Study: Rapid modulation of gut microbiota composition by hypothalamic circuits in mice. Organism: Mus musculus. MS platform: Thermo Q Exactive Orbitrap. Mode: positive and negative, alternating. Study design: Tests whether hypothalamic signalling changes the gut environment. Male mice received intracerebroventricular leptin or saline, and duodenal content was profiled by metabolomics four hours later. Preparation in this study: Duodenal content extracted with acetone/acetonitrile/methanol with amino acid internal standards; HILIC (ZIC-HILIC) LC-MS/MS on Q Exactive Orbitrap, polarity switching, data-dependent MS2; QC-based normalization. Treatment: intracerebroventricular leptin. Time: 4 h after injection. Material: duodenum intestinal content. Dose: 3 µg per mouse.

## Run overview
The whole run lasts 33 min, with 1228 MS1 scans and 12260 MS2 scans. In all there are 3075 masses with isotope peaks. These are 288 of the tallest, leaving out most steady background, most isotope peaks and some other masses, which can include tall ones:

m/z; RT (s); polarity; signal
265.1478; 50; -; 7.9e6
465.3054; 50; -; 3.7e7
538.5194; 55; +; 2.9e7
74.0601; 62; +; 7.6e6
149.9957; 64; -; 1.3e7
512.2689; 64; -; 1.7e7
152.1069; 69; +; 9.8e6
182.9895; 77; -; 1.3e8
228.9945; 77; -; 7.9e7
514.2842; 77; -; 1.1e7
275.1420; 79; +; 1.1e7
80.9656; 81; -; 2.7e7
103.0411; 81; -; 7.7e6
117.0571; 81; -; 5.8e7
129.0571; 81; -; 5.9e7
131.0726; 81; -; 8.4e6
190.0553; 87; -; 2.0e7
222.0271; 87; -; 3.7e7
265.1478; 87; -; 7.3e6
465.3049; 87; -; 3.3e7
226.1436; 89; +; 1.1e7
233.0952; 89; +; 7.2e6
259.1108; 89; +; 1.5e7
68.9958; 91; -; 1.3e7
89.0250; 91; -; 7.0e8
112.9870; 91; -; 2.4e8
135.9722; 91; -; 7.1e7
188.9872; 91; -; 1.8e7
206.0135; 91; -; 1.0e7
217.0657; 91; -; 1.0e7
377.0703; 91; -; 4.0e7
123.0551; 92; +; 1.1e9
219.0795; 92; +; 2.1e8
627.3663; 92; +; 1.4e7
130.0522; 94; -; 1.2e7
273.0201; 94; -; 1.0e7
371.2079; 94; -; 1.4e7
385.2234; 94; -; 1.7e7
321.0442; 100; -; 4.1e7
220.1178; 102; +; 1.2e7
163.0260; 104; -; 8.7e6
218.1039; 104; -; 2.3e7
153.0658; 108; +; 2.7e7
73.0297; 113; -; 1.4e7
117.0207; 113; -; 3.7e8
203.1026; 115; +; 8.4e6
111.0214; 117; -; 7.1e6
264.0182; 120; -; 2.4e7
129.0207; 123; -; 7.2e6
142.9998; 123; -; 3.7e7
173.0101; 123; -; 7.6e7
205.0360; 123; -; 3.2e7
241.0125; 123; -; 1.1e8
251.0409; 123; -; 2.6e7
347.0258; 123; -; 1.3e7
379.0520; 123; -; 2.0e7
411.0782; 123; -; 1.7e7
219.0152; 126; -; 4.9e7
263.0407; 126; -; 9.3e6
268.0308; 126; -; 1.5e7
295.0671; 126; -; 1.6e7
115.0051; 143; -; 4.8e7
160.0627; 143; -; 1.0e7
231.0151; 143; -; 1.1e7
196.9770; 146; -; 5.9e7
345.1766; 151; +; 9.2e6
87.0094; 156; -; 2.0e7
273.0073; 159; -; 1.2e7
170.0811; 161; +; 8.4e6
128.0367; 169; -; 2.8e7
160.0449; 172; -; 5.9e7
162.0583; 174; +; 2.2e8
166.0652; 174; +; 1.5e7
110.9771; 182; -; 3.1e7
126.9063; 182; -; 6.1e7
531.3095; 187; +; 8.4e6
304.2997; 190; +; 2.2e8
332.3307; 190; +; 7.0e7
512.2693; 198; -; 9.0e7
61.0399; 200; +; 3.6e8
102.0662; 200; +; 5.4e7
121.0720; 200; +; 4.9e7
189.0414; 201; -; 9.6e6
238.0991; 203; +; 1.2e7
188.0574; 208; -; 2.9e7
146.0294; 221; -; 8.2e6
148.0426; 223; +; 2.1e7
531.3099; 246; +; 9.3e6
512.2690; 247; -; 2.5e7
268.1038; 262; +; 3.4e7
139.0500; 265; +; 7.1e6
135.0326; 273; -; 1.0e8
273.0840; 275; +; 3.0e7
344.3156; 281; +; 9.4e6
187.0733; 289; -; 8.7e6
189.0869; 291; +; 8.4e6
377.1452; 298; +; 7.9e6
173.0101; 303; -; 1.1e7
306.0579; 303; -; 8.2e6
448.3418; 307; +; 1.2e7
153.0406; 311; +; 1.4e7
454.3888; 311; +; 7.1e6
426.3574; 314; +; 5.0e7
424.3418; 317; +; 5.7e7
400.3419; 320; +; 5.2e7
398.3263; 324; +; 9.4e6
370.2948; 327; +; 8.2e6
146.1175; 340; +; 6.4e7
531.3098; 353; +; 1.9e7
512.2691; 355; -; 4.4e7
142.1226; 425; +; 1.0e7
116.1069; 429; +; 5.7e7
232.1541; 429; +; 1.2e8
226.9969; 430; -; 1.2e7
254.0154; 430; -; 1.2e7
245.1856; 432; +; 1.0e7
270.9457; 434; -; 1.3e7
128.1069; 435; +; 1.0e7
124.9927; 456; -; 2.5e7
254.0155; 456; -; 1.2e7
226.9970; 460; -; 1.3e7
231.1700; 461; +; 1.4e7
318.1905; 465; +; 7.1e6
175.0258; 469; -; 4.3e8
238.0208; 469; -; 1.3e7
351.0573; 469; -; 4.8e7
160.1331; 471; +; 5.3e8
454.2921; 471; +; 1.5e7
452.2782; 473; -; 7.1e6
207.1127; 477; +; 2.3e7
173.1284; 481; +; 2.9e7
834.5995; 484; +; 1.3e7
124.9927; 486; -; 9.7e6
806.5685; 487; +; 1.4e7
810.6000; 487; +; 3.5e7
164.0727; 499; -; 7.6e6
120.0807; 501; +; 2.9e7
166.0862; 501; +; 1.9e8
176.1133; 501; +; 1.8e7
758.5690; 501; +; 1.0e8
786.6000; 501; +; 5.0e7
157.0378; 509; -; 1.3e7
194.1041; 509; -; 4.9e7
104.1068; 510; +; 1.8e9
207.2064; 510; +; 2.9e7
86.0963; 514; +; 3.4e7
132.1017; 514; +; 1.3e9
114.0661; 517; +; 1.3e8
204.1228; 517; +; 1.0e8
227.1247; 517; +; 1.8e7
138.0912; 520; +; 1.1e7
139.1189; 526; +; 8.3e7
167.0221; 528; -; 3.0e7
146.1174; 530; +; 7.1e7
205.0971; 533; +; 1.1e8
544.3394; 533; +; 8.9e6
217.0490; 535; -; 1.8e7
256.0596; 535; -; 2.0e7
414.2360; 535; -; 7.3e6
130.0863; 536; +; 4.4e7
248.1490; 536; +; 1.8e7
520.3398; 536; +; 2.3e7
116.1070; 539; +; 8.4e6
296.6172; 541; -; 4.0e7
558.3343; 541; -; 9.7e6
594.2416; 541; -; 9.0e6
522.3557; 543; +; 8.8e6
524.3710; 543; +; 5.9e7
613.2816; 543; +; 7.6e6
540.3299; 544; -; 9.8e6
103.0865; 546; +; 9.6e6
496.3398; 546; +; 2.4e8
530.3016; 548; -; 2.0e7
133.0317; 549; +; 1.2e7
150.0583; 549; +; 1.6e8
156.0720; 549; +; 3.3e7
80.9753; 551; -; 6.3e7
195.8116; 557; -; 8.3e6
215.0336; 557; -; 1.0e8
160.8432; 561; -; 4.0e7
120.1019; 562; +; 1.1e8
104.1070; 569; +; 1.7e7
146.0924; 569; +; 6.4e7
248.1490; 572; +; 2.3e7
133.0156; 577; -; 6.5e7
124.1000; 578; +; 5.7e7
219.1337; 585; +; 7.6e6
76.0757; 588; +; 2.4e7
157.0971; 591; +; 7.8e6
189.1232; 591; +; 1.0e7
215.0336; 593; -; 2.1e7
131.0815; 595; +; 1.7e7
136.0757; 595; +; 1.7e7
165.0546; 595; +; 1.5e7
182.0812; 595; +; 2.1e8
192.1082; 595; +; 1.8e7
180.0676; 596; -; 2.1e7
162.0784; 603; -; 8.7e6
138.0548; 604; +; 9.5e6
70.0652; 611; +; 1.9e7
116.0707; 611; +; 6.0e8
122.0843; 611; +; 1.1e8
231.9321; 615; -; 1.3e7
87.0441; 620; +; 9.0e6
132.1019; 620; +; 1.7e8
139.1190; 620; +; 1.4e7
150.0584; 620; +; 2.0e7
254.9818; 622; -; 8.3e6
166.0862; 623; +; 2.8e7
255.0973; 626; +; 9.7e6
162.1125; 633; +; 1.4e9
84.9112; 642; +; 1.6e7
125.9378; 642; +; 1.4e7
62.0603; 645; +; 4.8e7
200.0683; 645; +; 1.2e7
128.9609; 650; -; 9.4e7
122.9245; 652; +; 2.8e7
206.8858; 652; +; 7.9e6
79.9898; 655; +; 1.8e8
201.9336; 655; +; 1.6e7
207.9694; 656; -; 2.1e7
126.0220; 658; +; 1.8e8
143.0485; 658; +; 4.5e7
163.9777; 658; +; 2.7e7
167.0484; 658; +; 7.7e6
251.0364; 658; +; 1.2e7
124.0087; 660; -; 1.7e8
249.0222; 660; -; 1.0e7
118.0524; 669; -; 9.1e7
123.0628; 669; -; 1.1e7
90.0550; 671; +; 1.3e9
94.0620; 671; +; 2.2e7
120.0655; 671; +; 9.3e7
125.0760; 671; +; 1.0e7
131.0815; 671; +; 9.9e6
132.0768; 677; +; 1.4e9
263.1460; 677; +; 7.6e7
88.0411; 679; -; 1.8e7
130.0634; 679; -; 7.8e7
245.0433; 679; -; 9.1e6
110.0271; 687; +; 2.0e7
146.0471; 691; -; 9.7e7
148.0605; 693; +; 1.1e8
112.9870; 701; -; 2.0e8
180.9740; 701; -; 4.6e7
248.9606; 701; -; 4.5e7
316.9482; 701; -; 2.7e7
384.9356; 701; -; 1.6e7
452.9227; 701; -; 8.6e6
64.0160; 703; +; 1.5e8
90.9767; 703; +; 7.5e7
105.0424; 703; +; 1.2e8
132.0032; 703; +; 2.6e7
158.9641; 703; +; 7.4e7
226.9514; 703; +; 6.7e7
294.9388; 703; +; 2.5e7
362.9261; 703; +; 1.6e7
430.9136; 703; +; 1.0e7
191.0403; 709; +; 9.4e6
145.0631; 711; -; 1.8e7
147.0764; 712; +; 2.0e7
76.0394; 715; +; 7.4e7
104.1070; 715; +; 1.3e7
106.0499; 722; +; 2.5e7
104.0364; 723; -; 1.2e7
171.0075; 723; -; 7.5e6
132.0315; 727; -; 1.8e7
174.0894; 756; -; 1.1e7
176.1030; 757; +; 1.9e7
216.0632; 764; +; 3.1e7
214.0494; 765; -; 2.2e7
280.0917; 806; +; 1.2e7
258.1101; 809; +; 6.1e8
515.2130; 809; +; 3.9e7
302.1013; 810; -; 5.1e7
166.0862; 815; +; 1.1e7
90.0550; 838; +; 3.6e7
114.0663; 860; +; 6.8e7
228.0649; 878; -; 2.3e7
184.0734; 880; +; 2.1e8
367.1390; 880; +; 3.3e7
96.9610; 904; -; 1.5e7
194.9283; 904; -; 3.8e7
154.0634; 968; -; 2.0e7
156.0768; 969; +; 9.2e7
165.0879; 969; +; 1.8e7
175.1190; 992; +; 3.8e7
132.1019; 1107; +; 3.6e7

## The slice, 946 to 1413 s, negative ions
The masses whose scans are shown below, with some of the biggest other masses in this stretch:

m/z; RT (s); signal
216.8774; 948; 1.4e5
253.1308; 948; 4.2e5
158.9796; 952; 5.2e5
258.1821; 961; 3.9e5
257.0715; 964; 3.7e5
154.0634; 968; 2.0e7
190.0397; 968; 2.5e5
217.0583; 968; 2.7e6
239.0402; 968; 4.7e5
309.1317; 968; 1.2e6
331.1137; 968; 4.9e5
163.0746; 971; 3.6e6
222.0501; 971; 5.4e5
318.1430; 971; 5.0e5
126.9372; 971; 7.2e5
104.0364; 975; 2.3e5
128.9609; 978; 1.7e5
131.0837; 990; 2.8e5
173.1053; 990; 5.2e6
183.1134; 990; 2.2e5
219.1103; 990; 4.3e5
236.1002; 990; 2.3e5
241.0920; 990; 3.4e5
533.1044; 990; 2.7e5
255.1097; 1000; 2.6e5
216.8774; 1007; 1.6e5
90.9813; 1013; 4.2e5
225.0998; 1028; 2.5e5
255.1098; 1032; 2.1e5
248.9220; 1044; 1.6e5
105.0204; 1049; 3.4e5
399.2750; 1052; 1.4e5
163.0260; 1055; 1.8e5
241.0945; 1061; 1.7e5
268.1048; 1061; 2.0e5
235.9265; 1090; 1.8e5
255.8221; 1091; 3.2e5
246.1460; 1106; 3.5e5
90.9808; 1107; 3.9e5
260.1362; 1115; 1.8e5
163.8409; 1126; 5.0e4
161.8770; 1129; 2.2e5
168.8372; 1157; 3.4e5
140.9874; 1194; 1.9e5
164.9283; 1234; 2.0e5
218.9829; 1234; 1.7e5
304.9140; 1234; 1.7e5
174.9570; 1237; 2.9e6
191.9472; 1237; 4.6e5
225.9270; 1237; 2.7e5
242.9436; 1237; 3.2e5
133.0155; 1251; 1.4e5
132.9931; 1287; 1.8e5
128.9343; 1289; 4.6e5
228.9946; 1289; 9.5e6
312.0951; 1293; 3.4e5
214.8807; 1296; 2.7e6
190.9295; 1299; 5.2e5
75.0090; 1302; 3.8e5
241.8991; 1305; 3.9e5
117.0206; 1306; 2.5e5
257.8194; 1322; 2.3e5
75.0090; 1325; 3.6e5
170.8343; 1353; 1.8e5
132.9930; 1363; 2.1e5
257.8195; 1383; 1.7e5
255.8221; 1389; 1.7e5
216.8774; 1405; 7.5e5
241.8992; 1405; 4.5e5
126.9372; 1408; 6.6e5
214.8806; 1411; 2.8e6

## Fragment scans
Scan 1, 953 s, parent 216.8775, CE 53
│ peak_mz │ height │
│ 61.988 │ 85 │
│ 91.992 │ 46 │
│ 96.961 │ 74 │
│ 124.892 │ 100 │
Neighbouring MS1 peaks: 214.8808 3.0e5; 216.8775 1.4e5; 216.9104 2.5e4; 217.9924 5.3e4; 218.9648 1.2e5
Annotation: Likely inorganic or metal-containing ion. Confidence 0.80.

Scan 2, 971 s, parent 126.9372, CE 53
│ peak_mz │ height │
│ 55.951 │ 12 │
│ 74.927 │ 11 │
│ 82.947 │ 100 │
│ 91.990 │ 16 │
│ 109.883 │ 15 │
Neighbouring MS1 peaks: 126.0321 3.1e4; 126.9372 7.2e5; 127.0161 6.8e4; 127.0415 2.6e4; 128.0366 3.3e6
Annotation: Likely inorganic or metal-containing ion. Confidence 0.65.

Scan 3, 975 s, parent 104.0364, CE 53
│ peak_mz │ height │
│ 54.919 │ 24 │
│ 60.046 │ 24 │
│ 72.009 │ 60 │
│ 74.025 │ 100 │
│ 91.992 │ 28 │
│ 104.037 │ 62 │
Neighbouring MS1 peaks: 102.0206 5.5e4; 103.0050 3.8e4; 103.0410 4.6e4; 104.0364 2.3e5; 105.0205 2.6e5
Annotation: Mass differences fit CH2O to 74.025, CH4O to 72.009, CO2 to 60.046. Low-mass fragments fit 74.025 C2H4NO2-, 72.009 C2H2NO2-, 60.046 C2H6NO-. Possible markers: 74.025 (glycinate).

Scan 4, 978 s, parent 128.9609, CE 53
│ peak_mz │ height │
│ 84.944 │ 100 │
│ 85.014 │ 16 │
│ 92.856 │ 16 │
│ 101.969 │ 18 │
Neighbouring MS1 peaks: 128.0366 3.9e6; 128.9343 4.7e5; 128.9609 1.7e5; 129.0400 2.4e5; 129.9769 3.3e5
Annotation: Likely inorganic or metal-containing ion. Confidence 0.65. The spectrum may be mixed.

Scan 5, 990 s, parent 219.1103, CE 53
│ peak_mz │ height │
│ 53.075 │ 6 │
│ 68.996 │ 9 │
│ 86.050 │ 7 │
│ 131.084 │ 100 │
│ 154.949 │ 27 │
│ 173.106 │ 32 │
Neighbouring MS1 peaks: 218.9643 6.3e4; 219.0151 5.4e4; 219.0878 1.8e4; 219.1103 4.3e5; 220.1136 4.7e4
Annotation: Tentative composition C7H15N4O4-.

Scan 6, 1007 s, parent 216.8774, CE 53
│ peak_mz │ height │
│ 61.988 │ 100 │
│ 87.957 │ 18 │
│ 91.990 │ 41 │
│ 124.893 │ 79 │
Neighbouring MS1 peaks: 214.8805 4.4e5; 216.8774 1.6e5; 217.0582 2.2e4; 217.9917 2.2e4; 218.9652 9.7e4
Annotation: Likely inorganic or metal-containing ion. Confidence 0.80.

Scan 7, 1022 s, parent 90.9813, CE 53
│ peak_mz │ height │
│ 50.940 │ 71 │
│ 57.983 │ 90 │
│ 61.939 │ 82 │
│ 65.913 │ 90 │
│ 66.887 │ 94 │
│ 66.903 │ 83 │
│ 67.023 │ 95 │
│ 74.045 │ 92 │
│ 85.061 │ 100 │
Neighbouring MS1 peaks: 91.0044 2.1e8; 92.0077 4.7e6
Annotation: Likely inorganic or metal-containing ion. Confidence 0.65. The spectrum may be mixed.

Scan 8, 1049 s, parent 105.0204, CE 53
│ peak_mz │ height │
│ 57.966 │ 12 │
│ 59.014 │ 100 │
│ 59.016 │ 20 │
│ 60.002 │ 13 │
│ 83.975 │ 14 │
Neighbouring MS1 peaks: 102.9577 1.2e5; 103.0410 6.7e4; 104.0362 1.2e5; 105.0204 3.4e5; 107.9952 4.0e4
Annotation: Mass differences fit CH2O2 to 59.014. Low-mass fragments fit 59.014 C2H3O2-.

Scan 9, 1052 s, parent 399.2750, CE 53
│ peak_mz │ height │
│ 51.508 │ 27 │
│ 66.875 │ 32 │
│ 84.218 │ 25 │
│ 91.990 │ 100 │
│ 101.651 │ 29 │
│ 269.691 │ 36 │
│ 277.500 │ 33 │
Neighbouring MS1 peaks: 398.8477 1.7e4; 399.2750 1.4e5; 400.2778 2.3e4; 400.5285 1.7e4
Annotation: Tentative composition C22H39O6-. This scan alone may not settle the call. Some main peaks are unassigned, so the spectrum may be mixed.

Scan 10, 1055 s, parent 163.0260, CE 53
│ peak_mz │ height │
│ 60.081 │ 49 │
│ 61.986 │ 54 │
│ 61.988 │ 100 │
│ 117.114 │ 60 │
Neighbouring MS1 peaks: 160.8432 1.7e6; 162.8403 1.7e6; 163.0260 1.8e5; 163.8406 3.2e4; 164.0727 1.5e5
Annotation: Tentative composition C6H3N4O2-. The spectrum may be mixed.

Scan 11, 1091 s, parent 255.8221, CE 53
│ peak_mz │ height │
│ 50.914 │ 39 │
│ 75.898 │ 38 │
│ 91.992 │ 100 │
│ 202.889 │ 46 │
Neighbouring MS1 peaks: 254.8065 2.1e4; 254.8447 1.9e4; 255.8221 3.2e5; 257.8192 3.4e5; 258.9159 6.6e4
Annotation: Likely inorganic or metal-containing ion. Confidence 0.65.

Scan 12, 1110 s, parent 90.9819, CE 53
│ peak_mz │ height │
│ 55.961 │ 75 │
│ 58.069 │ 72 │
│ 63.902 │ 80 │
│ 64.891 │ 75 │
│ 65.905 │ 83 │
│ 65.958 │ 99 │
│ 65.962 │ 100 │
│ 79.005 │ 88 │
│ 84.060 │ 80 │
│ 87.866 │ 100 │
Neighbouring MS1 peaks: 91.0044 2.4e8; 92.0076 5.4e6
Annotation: Likely inorganic or metal-containing ion. Confidence 0.65. The spectrum may be mixed.

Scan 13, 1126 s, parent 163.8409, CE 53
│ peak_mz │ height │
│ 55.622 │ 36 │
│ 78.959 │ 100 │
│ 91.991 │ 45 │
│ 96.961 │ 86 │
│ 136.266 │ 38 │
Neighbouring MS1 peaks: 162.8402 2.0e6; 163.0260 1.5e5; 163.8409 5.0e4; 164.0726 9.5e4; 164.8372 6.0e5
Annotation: Likely inorganic or metal-containing ion. Confidence 0.80. The spectrum may be mixed.

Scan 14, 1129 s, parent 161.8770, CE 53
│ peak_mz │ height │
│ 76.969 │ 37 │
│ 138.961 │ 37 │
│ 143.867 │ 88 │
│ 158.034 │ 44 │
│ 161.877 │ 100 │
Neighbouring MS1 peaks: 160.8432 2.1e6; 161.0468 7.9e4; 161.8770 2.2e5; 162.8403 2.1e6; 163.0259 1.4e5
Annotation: Likely inorganic or metal-containing ion. Confidence 0.65.

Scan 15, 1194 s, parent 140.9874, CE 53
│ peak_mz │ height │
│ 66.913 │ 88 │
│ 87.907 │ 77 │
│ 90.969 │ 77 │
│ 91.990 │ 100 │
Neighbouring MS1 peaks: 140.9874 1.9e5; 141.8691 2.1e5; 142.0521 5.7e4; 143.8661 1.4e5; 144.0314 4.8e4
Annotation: Likely inorganic or metal-containing ion. Confidence 0.65.

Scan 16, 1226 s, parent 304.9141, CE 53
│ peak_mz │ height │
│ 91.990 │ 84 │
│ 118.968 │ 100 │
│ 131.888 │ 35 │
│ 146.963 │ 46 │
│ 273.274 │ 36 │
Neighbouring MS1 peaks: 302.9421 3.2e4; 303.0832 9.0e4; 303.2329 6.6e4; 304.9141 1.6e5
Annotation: Likely inorganic or metal-containing ion. This scan alone may not settle the call. Confidence 0.78.

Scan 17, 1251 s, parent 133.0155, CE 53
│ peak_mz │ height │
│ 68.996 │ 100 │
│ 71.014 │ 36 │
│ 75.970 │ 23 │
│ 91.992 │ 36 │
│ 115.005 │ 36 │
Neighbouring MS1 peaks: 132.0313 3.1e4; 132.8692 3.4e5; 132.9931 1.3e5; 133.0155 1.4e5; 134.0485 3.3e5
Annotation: Mass differences fit H2O to 115.005. Low-mass fragments fit 71.014 C3H3O2-. The spectrum may be mixed.

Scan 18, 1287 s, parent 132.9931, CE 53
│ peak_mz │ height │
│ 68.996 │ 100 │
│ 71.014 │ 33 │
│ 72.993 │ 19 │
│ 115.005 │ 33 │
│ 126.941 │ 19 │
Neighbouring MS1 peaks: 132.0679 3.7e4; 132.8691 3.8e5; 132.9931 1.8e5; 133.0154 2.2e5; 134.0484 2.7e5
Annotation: Low-mass fragments fit 71.014 C3H3O2-. The spectrum may be mixed.

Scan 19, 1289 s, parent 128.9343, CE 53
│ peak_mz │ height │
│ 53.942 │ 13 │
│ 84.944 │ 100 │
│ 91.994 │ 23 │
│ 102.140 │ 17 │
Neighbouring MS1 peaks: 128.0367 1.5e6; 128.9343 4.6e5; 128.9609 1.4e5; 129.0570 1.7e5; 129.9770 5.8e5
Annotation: Likely inorganic or metal-containing ion. This scan alone may not settle the call. Confidence 0.78. The spectrum may be mixed.

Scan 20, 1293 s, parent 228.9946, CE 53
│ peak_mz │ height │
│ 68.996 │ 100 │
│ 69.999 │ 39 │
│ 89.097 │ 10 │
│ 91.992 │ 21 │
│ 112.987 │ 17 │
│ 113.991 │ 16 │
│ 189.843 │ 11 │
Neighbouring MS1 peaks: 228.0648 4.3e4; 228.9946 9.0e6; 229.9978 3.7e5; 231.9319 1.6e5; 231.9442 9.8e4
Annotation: Tentative composition C4H3F6O4-. This scan alone may not settle the call. Confidence 0.82.
Fragment ions: 68.996 = CF3-

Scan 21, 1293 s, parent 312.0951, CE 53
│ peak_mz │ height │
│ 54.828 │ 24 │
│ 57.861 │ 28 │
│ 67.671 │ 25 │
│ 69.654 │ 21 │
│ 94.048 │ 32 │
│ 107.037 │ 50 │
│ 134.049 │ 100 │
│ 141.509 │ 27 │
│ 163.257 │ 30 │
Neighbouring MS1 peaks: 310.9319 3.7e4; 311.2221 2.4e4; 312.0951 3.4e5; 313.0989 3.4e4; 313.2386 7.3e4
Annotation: Tentative composition C11H14N5O6-. This scan alone may not settle the call. Some main peaks are unassigned, so the spectrum may be mixed.

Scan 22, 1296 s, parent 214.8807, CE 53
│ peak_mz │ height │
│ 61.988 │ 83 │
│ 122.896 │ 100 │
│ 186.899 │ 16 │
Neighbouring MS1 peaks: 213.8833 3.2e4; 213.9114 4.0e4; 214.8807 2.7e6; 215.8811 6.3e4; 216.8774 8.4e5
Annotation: Likely inorganic or metal-containing ion. Confidence 0.80.

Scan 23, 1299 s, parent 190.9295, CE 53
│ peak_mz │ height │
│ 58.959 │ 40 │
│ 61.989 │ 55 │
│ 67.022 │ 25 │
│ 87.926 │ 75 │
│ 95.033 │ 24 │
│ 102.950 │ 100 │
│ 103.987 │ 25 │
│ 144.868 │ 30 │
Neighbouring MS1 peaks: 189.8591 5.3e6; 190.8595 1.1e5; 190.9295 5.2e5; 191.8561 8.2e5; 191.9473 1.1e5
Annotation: Likely inorganic or metal-containing ion. Confidence 0.80.

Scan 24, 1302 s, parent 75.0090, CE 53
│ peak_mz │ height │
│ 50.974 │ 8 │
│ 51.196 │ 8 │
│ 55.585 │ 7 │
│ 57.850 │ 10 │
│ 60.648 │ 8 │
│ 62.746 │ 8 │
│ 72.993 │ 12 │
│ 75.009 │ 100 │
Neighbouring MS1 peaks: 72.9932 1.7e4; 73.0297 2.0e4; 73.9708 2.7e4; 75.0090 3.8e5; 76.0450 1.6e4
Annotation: Ion C2H3O3-, likely [M-H]- of C2H4O3; structure open.

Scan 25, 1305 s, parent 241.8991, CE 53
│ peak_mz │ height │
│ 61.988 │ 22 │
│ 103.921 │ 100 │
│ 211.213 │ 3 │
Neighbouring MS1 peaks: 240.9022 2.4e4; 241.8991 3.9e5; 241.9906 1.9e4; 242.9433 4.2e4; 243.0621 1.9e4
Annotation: Likely inorganic or metal-containing ion. Confidence 0.65.

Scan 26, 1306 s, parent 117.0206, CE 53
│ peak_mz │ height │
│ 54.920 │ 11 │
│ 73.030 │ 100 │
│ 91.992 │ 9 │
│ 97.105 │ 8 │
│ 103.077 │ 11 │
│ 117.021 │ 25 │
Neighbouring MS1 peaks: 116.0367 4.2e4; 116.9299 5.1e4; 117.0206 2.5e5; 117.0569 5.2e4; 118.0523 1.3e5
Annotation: Mass differences fit CO2 to 73.030. Low-mass fragments fit 73.030 C3H5O2-.

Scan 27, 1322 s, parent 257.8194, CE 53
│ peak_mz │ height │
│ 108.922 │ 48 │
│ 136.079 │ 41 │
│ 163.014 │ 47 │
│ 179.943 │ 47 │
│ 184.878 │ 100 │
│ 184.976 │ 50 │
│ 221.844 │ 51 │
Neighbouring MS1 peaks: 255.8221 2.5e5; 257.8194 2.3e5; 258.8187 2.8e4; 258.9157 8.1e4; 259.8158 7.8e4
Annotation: Likely inorganic or metal-containing ion. Confidence 0.65.

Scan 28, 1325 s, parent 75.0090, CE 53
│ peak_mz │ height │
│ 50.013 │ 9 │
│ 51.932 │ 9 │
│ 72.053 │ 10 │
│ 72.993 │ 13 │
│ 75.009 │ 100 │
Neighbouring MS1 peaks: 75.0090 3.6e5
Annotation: Tentative composition C2H3O3-.

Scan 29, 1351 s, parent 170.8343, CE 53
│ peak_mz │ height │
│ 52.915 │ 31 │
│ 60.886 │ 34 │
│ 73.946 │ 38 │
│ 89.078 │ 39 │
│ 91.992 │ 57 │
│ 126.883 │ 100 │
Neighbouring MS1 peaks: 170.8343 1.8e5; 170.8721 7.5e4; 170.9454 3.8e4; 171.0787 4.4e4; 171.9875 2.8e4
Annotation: Likely inorganic or metal-containing ion. Confidence 0.65. The spectrum may be mixed.

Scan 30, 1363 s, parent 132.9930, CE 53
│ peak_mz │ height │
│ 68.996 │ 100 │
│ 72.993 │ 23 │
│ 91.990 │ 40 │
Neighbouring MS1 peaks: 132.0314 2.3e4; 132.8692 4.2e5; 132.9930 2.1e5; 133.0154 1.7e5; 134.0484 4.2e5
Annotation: Tentative composition C7HO3-. The spectrum may be mixed.

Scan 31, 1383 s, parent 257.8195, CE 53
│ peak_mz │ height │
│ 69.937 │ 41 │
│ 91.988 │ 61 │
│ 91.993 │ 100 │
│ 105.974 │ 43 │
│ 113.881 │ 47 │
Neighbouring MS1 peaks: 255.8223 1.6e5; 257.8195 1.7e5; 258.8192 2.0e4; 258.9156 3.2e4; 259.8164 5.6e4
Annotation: Likely inorganic or metal-containing ion. This scan alone may not settle the call. Confidence 0.78.

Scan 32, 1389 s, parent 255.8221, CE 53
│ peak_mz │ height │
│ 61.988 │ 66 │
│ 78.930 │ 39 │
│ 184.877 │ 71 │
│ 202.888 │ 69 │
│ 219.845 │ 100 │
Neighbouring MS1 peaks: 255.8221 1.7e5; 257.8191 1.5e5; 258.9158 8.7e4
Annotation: Likely inorganic or metal-containing ion. Confidence 0.65.

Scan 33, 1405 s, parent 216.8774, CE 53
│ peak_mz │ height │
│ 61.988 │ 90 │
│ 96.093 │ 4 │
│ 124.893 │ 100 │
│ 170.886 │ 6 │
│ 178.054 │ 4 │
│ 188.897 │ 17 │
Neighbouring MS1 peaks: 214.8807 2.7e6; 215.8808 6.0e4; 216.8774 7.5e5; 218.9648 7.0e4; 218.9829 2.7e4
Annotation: Likely inorganic or metal-containing ion. Confidence 0.80.

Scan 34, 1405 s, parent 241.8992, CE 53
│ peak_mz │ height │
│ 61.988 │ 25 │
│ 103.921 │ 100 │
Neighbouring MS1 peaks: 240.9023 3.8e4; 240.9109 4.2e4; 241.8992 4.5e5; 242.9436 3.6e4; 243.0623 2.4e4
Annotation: Likely inorganic or metal-containing ion. This scan alone may not settle the call. Confidence 0.78.

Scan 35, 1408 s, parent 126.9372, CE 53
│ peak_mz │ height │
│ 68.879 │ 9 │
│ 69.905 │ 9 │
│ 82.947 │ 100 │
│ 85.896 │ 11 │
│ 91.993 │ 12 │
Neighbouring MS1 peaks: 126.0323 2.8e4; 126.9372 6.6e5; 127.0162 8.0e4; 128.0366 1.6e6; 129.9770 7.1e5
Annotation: Likely inorganic or metal-containing ion. Confidence 0.65.

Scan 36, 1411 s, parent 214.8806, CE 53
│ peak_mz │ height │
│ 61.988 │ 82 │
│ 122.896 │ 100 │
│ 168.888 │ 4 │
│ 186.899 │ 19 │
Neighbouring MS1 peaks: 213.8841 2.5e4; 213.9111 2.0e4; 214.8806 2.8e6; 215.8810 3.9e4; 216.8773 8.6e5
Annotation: Likely inorganic or metal-containing ion. Confidence 0.80.

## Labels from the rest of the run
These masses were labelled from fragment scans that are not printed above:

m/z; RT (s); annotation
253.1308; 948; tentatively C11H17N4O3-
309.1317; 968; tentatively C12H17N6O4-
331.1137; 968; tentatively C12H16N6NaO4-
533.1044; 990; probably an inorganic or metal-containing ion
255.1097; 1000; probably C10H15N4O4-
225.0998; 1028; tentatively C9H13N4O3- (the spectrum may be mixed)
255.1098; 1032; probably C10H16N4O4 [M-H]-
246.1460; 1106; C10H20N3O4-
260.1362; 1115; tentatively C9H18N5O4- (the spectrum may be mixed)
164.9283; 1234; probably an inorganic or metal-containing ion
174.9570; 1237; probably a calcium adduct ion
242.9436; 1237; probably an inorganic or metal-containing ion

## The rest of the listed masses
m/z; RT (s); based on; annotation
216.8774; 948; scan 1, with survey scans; probably an isotope peak of 214.8806
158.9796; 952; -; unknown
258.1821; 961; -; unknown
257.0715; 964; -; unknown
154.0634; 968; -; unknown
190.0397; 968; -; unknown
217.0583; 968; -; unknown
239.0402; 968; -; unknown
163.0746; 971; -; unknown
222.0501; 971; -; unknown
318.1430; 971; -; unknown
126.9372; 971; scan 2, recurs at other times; probably an inorganic or metal-containing ion (perhaps background, or a peak's tail)
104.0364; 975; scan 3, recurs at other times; unknown (perhaps background, or a peak's tail)
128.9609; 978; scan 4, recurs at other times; probably an inorganic or metal-containing ion (perhaps background, or a peak's tail)
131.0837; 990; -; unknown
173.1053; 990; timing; probably [M-H]- of the molecule that gives 219.1103 (tentatively C6H14N4O2)
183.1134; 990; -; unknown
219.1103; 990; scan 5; tentatively C7H15N4O4-, which with 173.1053, 236.1002 and 241.0920 fits [M+HCOO]- of C6H14N4O2
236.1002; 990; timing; probably [M+NO3]- of the molecule that gives 219.1103 (tentatively C6H14N4O2)
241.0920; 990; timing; probably [M-H+HCOONa]- of the molecule that gives 219.1103 (tentatively C6H14N4O2)
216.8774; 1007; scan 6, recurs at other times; probably an inorganic or metal-containing ion (perhaps background, or a peak's tail)
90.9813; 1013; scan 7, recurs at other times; probably an inorganic or metal-containing ion (perhaps background, or a peak's tail)
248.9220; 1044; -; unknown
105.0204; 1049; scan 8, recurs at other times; unknown (perhaps background, or a peak's tail)
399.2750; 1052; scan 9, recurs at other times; tentatively C22H39O6- (the spectrum may be mixed) (perhaps background, or a peak's tail)
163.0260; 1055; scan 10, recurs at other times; tentatively C6H3N4O2- (the spectrum may be mixed) (perhaps background, or a peak's tail)
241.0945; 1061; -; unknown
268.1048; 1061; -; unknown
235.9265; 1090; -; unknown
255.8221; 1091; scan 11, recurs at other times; probably an inorganic or metal-containing ion (perhaps background, or a peak's tail)
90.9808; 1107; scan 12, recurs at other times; probably an inorganic or metal-containing ion (perhaps background, or a peak's tail)
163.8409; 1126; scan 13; probably an inorganic or metal-containing ion
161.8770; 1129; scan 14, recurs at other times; probably an inorganic or metal-containing ion (perhaps background, or a peak's tail)
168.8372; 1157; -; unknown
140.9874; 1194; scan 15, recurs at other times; probably an inorganic or metal-containing ion (perhaps background, or a peak's tail)
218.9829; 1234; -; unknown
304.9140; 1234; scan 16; probably an inorganic or metal-containing ion
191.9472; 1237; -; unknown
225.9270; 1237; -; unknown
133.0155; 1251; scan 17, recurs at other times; unknown (perhaps background, or a peak's tail)
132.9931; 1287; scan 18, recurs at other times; unknown (perhaps background, or a peak's tail)
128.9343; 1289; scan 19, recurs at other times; probably an inorganic or metal-containing ion (perhaps background, or a peak's tail)
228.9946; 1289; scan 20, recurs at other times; tentatively C4H3F6O4- (perhaps background, or a peak's tail)
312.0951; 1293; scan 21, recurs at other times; tentatively C11H14N5O6- (the spectrum may be mixed) (perhaps background, or a peak's tail)
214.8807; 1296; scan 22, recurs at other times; probably an inorganic or metal-containing ion (perhaps background, or a peak's tail)
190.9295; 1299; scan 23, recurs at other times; probably an inorganic or metal-containing ion (perhaps background, or a peak's tail)
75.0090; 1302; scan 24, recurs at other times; probably C2H4O3 [M-H]- (perhaps background, or a peak's tail)
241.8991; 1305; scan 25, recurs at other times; probably an inorganic or metal-containing ion (perhaps background, or a peak's tail)
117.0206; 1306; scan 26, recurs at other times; unknown (perhaps background, or a peak's tail)
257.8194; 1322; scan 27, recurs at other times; probably an inorganic or metal-containing ion (perhaps background, or a peak's tail)
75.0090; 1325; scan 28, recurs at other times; tentatively C2H3O3- (perhaps background, or a peak's tail)
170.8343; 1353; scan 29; probably an inorganic or metal-containing ion
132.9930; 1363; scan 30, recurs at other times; tentatively C7HO3- (the spectrum may be mixed) (perhaps background, or a peak's tail)
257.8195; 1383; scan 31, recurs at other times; probably an inorganic or metal-containing ion (perhaps background, or a peak's tail)
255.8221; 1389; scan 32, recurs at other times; probably an inorganic or metal-containing ion (perhaps background, or a peak's tail)
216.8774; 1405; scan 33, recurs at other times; probably an inorganic or metal-containing ion (perhaps background, or a peak's tail)
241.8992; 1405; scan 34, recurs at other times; probably an inorganic or metal-containing ion (perhaps background, or a peak's tail)
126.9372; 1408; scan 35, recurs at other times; probably an inorganic or metal-containing ion (perhaps background, or a peak's tail)
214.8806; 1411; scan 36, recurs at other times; probably an inorganic or metal-containing ion (perhaps background, or a peak's tail)

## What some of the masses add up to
- At 990 s, 4 masses probably come from one molecule, C6H14N4O2: 219.1103 [M+HCOO]-, 173.1053 [M-H]-, 236.1002 [M+NO3]- and 241.0920 [M-H+HCOONa]-.